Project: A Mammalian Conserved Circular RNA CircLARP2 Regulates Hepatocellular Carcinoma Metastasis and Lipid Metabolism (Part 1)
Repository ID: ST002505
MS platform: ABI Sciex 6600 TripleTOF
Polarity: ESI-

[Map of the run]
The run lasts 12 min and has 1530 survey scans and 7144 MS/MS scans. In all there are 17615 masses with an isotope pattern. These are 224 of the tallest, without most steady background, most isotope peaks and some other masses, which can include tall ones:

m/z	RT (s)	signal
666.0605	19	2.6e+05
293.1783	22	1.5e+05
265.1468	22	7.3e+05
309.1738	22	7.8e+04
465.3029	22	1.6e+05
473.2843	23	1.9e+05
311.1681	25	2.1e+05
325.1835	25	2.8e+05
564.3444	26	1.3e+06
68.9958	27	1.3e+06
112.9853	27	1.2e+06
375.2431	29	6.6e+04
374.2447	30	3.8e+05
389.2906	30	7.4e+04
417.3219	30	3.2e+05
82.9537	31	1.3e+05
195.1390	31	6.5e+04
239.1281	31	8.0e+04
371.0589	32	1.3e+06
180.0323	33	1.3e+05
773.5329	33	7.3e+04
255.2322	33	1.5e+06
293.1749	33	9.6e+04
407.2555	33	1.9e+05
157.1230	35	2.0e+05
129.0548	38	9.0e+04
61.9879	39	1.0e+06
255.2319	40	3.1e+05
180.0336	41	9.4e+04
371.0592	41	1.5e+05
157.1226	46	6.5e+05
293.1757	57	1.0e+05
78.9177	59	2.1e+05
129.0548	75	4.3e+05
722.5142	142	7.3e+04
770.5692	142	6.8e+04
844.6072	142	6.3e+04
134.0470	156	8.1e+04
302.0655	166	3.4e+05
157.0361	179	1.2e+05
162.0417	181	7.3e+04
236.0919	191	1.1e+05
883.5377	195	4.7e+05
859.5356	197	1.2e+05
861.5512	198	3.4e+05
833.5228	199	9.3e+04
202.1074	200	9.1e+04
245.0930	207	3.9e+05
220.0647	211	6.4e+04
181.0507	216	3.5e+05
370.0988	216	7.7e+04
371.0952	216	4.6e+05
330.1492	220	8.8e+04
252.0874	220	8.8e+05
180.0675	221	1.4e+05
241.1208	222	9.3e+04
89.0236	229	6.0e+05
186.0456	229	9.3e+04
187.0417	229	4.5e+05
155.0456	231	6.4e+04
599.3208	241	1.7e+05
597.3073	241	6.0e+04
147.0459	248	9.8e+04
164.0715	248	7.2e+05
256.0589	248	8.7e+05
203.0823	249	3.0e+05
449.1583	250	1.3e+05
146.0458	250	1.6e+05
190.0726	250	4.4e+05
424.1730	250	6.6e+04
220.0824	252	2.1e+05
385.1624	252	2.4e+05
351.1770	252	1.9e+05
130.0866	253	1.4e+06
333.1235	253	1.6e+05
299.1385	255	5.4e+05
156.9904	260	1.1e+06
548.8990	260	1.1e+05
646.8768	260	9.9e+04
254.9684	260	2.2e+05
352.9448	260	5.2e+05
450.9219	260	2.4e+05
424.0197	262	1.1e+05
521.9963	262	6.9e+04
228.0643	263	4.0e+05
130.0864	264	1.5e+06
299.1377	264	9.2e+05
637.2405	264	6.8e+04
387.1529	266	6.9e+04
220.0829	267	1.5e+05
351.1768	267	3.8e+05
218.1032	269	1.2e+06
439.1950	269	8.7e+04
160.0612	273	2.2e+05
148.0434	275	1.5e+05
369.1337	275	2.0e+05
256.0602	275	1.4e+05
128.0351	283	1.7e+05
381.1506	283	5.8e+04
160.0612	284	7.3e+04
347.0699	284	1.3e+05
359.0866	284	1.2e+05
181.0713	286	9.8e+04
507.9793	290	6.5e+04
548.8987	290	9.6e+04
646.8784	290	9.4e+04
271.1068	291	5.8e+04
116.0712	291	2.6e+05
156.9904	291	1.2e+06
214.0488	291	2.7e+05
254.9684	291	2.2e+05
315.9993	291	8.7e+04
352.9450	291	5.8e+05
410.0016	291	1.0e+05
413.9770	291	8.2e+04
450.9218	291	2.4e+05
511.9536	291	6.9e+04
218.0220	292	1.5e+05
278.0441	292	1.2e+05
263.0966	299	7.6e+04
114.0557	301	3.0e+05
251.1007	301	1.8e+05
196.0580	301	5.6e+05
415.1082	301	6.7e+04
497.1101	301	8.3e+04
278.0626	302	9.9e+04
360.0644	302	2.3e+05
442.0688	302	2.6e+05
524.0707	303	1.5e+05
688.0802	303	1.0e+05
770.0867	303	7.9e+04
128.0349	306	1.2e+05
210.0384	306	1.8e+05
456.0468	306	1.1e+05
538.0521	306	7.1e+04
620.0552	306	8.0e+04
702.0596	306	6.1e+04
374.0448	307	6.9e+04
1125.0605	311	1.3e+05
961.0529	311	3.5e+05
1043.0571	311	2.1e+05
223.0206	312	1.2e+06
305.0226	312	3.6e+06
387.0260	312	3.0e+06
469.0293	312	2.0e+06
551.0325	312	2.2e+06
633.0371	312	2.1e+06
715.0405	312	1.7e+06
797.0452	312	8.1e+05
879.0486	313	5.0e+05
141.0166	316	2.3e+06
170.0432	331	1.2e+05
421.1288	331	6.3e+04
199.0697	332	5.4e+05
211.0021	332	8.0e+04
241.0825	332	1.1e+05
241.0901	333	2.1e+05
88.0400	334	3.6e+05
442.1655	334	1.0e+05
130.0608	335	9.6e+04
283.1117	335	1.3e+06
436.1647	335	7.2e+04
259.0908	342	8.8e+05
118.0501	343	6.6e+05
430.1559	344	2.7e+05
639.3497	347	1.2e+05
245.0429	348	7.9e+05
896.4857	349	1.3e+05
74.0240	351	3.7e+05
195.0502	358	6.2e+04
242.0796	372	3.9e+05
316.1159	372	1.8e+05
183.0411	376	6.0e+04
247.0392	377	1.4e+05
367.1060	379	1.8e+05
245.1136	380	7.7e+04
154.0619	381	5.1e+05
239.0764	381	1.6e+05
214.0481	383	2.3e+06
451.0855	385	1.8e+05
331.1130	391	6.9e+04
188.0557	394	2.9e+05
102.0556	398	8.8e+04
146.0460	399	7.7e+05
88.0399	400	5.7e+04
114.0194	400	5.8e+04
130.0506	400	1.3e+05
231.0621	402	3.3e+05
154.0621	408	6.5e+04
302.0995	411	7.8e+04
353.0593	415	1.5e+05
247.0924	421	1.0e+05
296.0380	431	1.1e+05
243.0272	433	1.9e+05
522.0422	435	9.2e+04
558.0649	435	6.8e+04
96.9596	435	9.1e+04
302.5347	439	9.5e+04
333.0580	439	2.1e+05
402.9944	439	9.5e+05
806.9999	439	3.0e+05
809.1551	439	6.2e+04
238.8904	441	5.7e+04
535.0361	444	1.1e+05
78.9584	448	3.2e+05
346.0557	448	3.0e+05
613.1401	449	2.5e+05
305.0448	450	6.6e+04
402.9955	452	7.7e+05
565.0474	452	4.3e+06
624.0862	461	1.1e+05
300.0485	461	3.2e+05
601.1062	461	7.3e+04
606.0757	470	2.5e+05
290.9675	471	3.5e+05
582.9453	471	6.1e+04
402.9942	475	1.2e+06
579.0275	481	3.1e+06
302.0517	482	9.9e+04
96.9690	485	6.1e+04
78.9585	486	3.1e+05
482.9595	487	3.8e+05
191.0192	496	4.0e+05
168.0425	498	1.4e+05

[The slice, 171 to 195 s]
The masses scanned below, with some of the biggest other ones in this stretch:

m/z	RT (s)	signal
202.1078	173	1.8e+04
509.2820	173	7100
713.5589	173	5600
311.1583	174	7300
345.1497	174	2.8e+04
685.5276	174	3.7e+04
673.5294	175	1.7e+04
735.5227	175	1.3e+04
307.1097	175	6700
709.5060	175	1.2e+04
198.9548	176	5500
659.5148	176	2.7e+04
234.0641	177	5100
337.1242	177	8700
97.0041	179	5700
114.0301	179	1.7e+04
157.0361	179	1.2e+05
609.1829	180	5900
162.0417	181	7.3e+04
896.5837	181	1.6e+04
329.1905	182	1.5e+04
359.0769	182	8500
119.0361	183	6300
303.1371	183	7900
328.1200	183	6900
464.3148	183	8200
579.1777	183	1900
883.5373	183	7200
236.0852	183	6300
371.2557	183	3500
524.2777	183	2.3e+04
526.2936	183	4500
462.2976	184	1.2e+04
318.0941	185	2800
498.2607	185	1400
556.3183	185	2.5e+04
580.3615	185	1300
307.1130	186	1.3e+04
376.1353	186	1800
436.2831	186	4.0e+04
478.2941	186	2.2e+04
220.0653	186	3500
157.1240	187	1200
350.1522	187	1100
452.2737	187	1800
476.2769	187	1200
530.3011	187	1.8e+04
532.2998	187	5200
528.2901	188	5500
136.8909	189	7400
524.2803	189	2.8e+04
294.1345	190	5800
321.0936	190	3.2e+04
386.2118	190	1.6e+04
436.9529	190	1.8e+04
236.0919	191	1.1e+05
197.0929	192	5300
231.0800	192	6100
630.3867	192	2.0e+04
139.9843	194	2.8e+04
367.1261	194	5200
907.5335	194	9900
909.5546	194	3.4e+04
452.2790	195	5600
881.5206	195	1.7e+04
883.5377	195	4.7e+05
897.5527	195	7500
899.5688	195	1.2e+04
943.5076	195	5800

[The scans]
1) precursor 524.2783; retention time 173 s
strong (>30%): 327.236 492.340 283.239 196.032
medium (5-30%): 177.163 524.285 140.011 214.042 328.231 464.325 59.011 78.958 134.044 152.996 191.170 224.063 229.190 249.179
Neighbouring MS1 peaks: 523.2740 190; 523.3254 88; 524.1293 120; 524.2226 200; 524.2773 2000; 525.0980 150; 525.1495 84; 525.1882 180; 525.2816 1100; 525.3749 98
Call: Composition C27H43NO7P-; not identified further.

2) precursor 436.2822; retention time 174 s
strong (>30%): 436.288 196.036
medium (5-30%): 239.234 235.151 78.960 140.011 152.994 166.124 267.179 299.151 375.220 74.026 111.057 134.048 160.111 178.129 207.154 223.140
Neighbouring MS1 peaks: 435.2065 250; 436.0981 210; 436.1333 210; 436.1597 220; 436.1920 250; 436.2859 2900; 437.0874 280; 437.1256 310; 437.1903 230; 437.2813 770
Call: Fragments with one fitting formula: 111.057 C5H7N2O-, 74.026 C2H4NO2-.

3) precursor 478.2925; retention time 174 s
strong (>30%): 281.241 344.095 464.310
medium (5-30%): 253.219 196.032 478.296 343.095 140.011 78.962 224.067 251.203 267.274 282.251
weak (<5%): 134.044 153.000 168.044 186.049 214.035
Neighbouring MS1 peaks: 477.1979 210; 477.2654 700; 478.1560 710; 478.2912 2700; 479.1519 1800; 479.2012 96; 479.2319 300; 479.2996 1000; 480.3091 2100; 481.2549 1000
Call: Likely formula C23H46NO7P ([M-H]-, ion C23H45NO7P-). (p = 0.91). Likely class: Glycerophospholipids. A better scan would help confirm this.
Assigned peaks: 478.296 C23H45NO7P- precursor; 253.219 C16H29O2-; 251.203 C16H27O2-; 140.011 C2H7NO4P-

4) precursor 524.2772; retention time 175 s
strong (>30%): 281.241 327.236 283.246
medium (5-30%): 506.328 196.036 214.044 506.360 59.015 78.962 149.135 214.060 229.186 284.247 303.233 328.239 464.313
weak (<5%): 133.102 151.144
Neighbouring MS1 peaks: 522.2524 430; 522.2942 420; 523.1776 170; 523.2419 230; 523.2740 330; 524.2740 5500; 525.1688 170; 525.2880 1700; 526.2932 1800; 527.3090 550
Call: Best ion formula, uncertain: C27H43NO7P-. A better scan would help confirm this.

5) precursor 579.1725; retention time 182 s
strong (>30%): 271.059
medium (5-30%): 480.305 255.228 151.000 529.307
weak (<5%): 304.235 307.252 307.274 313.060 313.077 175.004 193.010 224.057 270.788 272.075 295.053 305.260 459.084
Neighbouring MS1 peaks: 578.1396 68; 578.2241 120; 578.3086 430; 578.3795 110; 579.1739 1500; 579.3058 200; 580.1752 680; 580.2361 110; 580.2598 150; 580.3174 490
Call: Likely formula C27H32O14 ([M-H]-, ion C27H31O14-).

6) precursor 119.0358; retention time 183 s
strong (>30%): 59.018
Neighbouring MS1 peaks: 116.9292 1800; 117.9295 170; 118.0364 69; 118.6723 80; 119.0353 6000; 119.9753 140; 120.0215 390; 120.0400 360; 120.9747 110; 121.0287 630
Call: Composition C4H7O4-; not identified further. May be an in-source fragment. Some main peaks are unassigned, so the spectrum may be mixed.

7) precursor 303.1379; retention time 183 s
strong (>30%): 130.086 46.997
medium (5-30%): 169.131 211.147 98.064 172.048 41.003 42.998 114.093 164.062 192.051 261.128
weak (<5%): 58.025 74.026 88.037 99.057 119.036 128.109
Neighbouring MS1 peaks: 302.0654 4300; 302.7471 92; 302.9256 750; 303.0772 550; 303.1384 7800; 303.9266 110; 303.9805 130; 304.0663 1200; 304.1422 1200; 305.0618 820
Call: Fragments with one fitting formula: 114.093 C6H12NO-, 41.003 C2HO-.

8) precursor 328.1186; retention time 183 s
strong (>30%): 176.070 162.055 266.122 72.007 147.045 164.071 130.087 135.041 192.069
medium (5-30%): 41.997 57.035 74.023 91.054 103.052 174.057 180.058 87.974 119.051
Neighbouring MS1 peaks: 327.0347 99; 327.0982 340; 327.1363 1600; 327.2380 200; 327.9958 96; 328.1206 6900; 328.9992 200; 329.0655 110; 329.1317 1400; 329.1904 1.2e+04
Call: Likely formula C18H19NO5 ([M-H]-, ion C18H18NO5-). (p = 0.74).
Ranked candidates for C18H19NO5 [M-H]-: COc1ccc(C(C)N2CC34C=CC(O3)C(C(=O)O)C4C2=O)cc1, p=0.14; something else, p=0.86
Assigned peaks: 180.058 C13H8O-•; 176.070 C10H10NO2- loss of C8H8O3; 174.057 C10H8NO2- loss of C8H10O3; 164.071 C9H10NO2- loss of C9H8O3; 162.055 C9H8NO2- loss of C9H10O3; 147.045 C9H7O2- loss of C9H11NO3; 130.087 C6H12NO2- loss of C12H6O3; 119.051 C8H7O-; 91.054 C7H7-; 57.035 C3H5O-

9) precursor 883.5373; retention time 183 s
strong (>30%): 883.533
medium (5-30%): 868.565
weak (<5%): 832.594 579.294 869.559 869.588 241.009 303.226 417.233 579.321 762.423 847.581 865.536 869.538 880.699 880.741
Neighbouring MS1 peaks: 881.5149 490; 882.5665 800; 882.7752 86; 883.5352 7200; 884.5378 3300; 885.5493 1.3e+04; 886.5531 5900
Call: Best ion formula, uncertain: C47H80O13P-.

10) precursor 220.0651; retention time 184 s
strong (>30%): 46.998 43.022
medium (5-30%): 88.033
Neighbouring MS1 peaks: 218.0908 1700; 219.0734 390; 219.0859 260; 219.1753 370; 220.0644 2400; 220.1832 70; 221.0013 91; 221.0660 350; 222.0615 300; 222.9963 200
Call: Composition C8H14NO4S-; not identified further. A better scan would help confirm this.

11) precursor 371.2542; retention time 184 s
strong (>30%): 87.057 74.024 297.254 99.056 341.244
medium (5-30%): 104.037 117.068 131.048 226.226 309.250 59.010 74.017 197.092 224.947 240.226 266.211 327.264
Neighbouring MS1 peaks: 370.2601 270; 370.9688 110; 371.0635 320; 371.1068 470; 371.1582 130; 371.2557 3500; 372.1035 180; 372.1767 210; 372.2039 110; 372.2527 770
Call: Likely formula C19H36N2O5 ([M-H]-, ion C19H35N2O5-). (p = 0.92). Likely class: Carboxylic acids and derivatives.
Ranked candidates for C19H36N2O5 [M-H]-: CCCCCCCCCCCCCC(=O)NCC(=O)NC(CO)C(=O)O, p=0.11; something else, p=0.89
Assigned peaks: 341.244 C18H33N2O4- loss of CH2O; 327.264 C18H35N2O3- loss of CO2; 297.254 C17H33N2O2- loss of C2H2O3; 266.211 C16H28NO2- loss of C3H7NO3; 197.092 C9H13N2O3- loss of C10H22O2; 117.068 C4H9N2O2-; 104.037 C6H4N2-•; 99.056 C4H7N2O-; 87.057 C3H7N2O-; 74.024 C2H4NO2-

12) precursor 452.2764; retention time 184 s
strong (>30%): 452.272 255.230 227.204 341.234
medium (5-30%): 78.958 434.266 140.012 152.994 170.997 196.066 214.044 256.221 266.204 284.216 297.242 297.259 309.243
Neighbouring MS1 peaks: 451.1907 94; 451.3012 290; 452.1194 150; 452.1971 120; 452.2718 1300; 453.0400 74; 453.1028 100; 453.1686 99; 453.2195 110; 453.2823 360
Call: [M-H]- of LPE 16:0, C21H44NO7P (rule-based lipid annotation).
Assigned peaks: 434.266 C21H41NO6P- loss of H2O; 309.243 C19H33O3-; 297.242 C18H33O3- loss of C3H10NO4P; 266.204 C20H26-•; 140.012 C2H7NO4P-; 78.958 O3P-

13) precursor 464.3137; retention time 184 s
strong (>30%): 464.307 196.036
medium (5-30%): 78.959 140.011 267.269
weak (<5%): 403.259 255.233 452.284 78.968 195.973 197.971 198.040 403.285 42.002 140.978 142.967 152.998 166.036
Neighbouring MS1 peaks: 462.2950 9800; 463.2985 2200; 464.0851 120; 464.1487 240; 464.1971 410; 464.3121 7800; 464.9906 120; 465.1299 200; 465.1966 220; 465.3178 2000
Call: Candidate ion formulas, none certain: C23H47NO6P- 0.77. The first would be C23H48NO6P as [M-H]-. Under C23H47NO6P-: assigned product ions: 403.259 C21H40O5P-, 267.269 C18H35O-, 255.233 C16H31O2-, 140.011 C2H7NO4P-, 78.959 O3P-.

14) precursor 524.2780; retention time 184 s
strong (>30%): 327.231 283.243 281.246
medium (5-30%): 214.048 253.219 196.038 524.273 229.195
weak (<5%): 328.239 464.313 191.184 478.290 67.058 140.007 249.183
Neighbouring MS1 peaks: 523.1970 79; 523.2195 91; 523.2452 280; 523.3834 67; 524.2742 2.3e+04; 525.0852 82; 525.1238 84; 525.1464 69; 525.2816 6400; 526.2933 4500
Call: Lipid: LPE 22:6 (C27H44NO7P, [M-H]-). Double-bond position and branching are not determined.
Assigned peaks: 524.273 C27H43NO7P- precursor; 283.243 C21H31-; 281.246 C18H33O2-; 253.219 C16H29O2-; 229.195 C17H25-; 214.048 C5H13NO6P-; 196.038 C5H11NO5P-

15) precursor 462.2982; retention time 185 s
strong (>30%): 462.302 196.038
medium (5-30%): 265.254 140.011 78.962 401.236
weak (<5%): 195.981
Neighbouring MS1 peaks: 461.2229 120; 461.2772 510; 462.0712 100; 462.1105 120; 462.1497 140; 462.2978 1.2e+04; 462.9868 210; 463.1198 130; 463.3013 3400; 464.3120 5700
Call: Composition C23H45NO6P-; not identified further. (p = 0.96).
Assigned peaks: 462.302 C23H45NO6P- precursor; 401.236 C20H36NO5P-•; 265.254 C18H33O- loss of C5H12NO5P; 196.038 C5H11NO5P-; 140.011 C2H7NO4P-

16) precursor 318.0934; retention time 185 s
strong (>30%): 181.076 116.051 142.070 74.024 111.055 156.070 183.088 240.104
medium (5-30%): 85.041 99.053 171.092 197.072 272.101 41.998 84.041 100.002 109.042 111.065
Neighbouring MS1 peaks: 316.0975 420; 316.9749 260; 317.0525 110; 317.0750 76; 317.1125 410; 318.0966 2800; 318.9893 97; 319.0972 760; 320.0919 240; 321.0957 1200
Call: Fragments with one fitting formula: 171.092 C11H11N2-, 116.051 C8H6N-, 85.041 C3H5N2O-, 74.024 C2H4NO2-. Candidate ion formulas, none certain: C15H16N3O3S- 0.15.

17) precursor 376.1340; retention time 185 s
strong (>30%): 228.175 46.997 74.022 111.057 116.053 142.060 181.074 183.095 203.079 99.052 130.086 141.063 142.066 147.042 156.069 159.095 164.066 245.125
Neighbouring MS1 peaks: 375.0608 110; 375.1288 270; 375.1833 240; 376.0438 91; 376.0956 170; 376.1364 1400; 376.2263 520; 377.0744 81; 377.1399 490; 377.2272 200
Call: Best ion formula, uncertain: C18H22N3O4S-. (p = 0.51).
Assigned peaks: 245.125 C15H19NS-•; 228.175 C16H22N- loss of C2N2O4S; 203.079 C12H13NS-•; 183.095 C9H15N2S- loss of C9H7NO4; 181.074 C9H11NO3-•; 164.066 C10H12S-•; 159.095 C7H15N2S-; 156.069 C10H8N2-•; 147.042 C4H7N2O4-; 142.066 C10H8N-; 116.053 C5H10NS-; 111.057 C5H7N2O-; 46.997 CH3S-

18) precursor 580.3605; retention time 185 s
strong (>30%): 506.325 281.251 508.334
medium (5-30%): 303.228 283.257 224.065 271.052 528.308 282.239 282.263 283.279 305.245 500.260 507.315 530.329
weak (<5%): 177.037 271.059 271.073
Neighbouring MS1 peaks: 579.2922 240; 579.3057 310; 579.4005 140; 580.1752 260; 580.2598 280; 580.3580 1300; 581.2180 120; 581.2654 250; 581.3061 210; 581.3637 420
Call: Probably LPC 18:1, C26H52NO7P, as [M+CH3COO]-.

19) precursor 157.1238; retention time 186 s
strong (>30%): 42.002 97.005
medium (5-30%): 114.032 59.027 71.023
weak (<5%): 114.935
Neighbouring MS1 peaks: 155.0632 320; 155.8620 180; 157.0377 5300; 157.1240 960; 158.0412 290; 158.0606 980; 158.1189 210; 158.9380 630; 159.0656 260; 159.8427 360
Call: Likely formula C9H18O2 ([M-H]-, ion C9H17O2-). Some main peaks are unassigned, so the spectrum may be mixed. The spectrum may be mixed.

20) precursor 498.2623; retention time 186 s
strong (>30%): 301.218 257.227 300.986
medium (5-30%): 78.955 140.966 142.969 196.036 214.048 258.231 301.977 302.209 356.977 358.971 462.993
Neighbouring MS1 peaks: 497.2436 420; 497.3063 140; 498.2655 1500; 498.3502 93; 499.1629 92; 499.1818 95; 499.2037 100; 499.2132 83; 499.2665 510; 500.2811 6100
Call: Probably LPE 18:2, C23H44NO7P, as [M+Na-2H]-. Another ion of the same compound would help confirm this. (p = 0.73).
Assigned peaks: 302.209 C17H29NNaO2- loss of C6H13O5P; 301.218 C20H29O2-; 257.227 C19H29-; 196.036 C3H12NNaO5P-

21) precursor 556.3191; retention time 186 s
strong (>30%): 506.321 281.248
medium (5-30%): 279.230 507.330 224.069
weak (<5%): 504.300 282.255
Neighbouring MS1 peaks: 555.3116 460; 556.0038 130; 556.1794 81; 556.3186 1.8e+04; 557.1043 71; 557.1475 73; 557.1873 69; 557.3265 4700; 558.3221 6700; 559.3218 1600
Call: Elutes with scan 18, and together they fit one molecule, C26H52NO7P, as [M+CH3COO]- there and [M+Cl]- here. A weak lead: LPC 18:1, C26H52NO7P, [M+Cl]-. (p = 0.56).
Assigned peaks: 281.248 C18H33O2-

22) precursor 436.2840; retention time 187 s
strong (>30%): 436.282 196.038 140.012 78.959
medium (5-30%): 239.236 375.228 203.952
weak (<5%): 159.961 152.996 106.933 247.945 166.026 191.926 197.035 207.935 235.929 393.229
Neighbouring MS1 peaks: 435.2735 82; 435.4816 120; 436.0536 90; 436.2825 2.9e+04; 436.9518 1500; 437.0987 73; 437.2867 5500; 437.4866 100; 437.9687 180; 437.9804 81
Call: Composition C21H43NO6P-; not identified further. (p = 1.00). Likely class: Glycerophospholipids.
Assigned peaks: 436.282 C21H43NO6P- precursor; 375.228 C19H36O5P- loss of C2H7NO; 239.236 C16H31O- loss of C5H12NO5P; 196.038 C5H11NO5P-; 152.996 C3H6O5P-; 140.012 C2H7NO4P-; 78.959 O3P-

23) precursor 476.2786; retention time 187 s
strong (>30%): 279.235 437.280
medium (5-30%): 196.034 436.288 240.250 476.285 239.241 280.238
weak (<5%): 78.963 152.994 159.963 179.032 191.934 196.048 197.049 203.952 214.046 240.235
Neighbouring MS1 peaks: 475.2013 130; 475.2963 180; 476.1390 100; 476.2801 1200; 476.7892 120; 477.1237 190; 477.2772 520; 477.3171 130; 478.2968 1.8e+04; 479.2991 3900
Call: Composition C23H43NO7P-; not identified further. (p = 0.97). Likely class: Glycerophospholipids.
Assigned peaks: 279.235 C18H31O2- loss of C5H12NO5P; 240.235 C15H30NO-

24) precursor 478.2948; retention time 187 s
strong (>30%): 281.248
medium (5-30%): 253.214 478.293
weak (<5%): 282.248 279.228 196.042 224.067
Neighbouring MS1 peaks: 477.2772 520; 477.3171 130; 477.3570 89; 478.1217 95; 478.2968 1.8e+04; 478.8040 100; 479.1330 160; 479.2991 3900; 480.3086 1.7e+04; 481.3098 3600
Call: Likely formula C23H46NO7P ([M-H]-, ion C23H45NO7P-). (p = 0.98). Likely class: Glycerophospholipids.
Assigned peaks: 478.293 C23H45NO7P- precursor; 281.248 C18H33O2- loss of C5H12NO5P

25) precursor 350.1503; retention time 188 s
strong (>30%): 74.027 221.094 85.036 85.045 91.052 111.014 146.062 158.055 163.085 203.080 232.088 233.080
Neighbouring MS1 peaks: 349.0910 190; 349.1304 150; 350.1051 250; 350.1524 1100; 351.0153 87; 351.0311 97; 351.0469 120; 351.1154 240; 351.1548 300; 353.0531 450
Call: Best ion formula, uncertain: C20H20N3O3-. Some main peaks are unassigned, so the spectrum may be mixed.

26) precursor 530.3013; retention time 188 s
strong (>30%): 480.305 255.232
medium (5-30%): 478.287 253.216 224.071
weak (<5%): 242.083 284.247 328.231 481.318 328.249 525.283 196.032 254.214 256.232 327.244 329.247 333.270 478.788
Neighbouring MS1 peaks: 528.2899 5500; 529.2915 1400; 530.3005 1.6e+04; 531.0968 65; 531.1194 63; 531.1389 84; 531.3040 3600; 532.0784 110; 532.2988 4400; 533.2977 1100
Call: Composition C24H50ClNO7P-; not identified further.

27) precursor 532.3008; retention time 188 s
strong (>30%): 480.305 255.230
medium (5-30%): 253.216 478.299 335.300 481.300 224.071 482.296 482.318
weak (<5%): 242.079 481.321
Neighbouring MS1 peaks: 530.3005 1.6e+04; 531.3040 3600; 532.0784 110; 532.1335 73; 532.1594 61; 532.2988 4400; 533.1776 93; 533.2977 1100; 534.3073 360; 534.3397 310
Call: Best ion formula, uncertain: C24H50ClNO7P-. What was isolated is the M+2 isotope of that ion.

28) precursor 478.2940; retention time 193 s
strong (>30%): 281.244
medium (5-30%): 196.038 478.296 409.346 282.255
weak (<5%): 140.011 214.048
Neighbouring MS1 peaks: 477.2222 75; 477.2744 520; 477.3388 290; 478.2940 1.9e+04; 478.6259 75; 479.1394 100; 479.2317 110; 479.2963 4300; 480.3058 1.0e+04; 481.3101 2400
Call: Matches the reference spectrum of LPE 18:1: C23H46NO7P, ion [M-H]-.
Assigned peaks: 478.296 C23H45NO7P- precursor; 214.048 C5H13NO6P-; 196.038 C5H11NO5P-; 140.011 C2H7NO4P-

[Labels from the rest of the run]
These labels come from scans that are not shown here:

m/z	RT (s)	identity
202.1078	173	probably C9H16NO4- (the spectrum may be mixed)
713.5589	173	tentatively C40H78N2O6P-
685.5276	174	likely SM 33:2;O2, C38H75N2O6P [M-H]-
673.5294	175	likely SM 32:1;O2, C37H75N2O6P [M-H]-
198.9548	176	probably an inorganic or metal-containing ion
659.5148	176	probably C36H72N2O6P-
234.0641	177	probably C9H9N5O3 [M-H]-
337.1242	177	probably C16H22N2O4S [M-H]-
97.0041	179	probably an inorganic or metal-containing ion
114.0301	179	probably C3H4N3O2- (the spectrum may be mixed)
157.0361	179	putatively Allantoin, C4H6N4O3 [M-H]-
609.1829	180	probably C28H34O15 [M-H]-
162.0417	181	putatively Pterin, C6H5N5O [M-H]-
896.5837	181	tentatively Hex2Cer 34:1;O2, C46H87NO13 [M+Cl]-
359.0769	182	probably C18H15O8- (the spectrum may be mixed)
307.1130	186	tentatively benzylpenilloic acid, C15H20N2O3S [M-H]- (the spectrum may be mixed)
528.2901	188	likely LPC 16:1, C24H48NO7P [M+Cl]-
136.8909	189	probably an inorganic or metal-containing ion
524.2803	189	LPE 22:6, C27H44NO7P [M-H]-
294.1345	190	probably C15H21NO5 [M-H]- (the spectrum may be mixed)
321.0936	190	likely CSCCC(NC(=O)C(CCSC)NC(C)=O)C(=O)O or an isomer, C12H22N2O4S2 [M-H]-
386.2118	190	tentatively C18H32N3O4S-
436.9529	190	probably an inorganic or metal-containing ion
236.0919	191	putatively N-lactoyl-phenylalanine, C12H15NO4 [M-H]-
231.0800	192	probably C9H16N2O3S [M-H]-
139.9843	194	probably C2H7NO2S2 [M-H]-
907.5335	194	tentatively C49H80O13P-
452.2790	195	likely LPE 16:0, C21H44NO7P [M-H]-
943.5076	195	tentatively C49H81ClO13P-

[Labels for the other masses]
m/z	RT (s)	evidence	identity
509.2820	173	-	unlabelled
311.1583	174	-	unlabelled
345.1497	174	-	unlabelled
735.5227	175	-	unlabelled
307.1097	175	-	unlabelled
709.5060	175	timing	probably [M+Cl]- of the molecule that gives 673.5294 (likely SM 32:1;O2)
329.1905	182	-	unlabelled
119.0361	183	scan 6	probably C4H7O4- (the spectrum may be mixed)
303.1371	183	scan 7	unlabelled
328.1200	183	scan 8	probably C18H19NO5 [M-H]-
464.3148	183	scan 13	unlabelled
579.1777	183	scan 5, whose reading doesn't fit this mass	unlabelled
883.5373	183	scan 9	tentatively C47H80O13P-
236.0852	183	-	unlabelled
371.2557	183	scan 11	probably C19H36N2O5 [M-H]-
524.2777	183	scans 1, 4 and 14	LPE 22:6, C27H44NO7P [M-H]-
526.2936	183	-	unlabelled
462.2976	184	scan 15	C23H45NO6P-
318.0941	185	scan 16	unlabelled
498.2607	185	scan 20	likely LPE 18:2, C23H44NO7P [M+Na-2H]-
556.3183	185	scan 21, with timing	probably [M+Cl]- of the molecule that gives 580.3615 (likely LPC 18:1)
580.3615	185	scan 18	likely LPC 18:1, C26H52NO7P [M+CH3COO]-
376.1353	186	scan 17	tentatively C18H22N3O4S-
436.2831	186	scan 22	C21H43NO6P-
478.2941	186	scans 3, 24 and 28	putatively LPE 18:1, C23H46NO7P [M-H]-
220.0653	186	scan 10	probably C8H14NO4S-
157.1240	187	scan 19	probably C9H18O2 [M-H]- (the spectrum may be mixed)
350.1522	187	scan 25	tentatively C20H20N3O3- (the spectrum may be mixed)
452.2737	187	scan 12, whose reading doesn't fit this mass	unlabelled
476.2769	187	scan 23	C23H43NO7P-
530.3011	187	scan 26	probably C24H50ClNO7P-
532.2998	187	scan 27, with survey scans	probably an isotope peak of 530.3011
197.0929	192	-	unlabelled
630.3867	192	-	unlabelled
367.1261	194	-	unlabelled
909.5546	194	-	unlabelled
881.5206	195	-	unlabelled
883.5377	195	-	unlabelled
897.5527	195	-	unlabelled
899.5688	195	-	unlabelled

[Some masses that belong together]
- At 175 s, 2 masses probably come from one molecule, likely SM 32:1;O2 (C37H75N2O6P): 673.5294 [M-H]- and 709.5060 [M+Cl]-.
- At 185 s, 2 masses probably come from one molecule, likely LPC 18:1 (C26H52NO7P): 580.3615 [M+CH3COO]- and 556.3183 [M+Cl]-.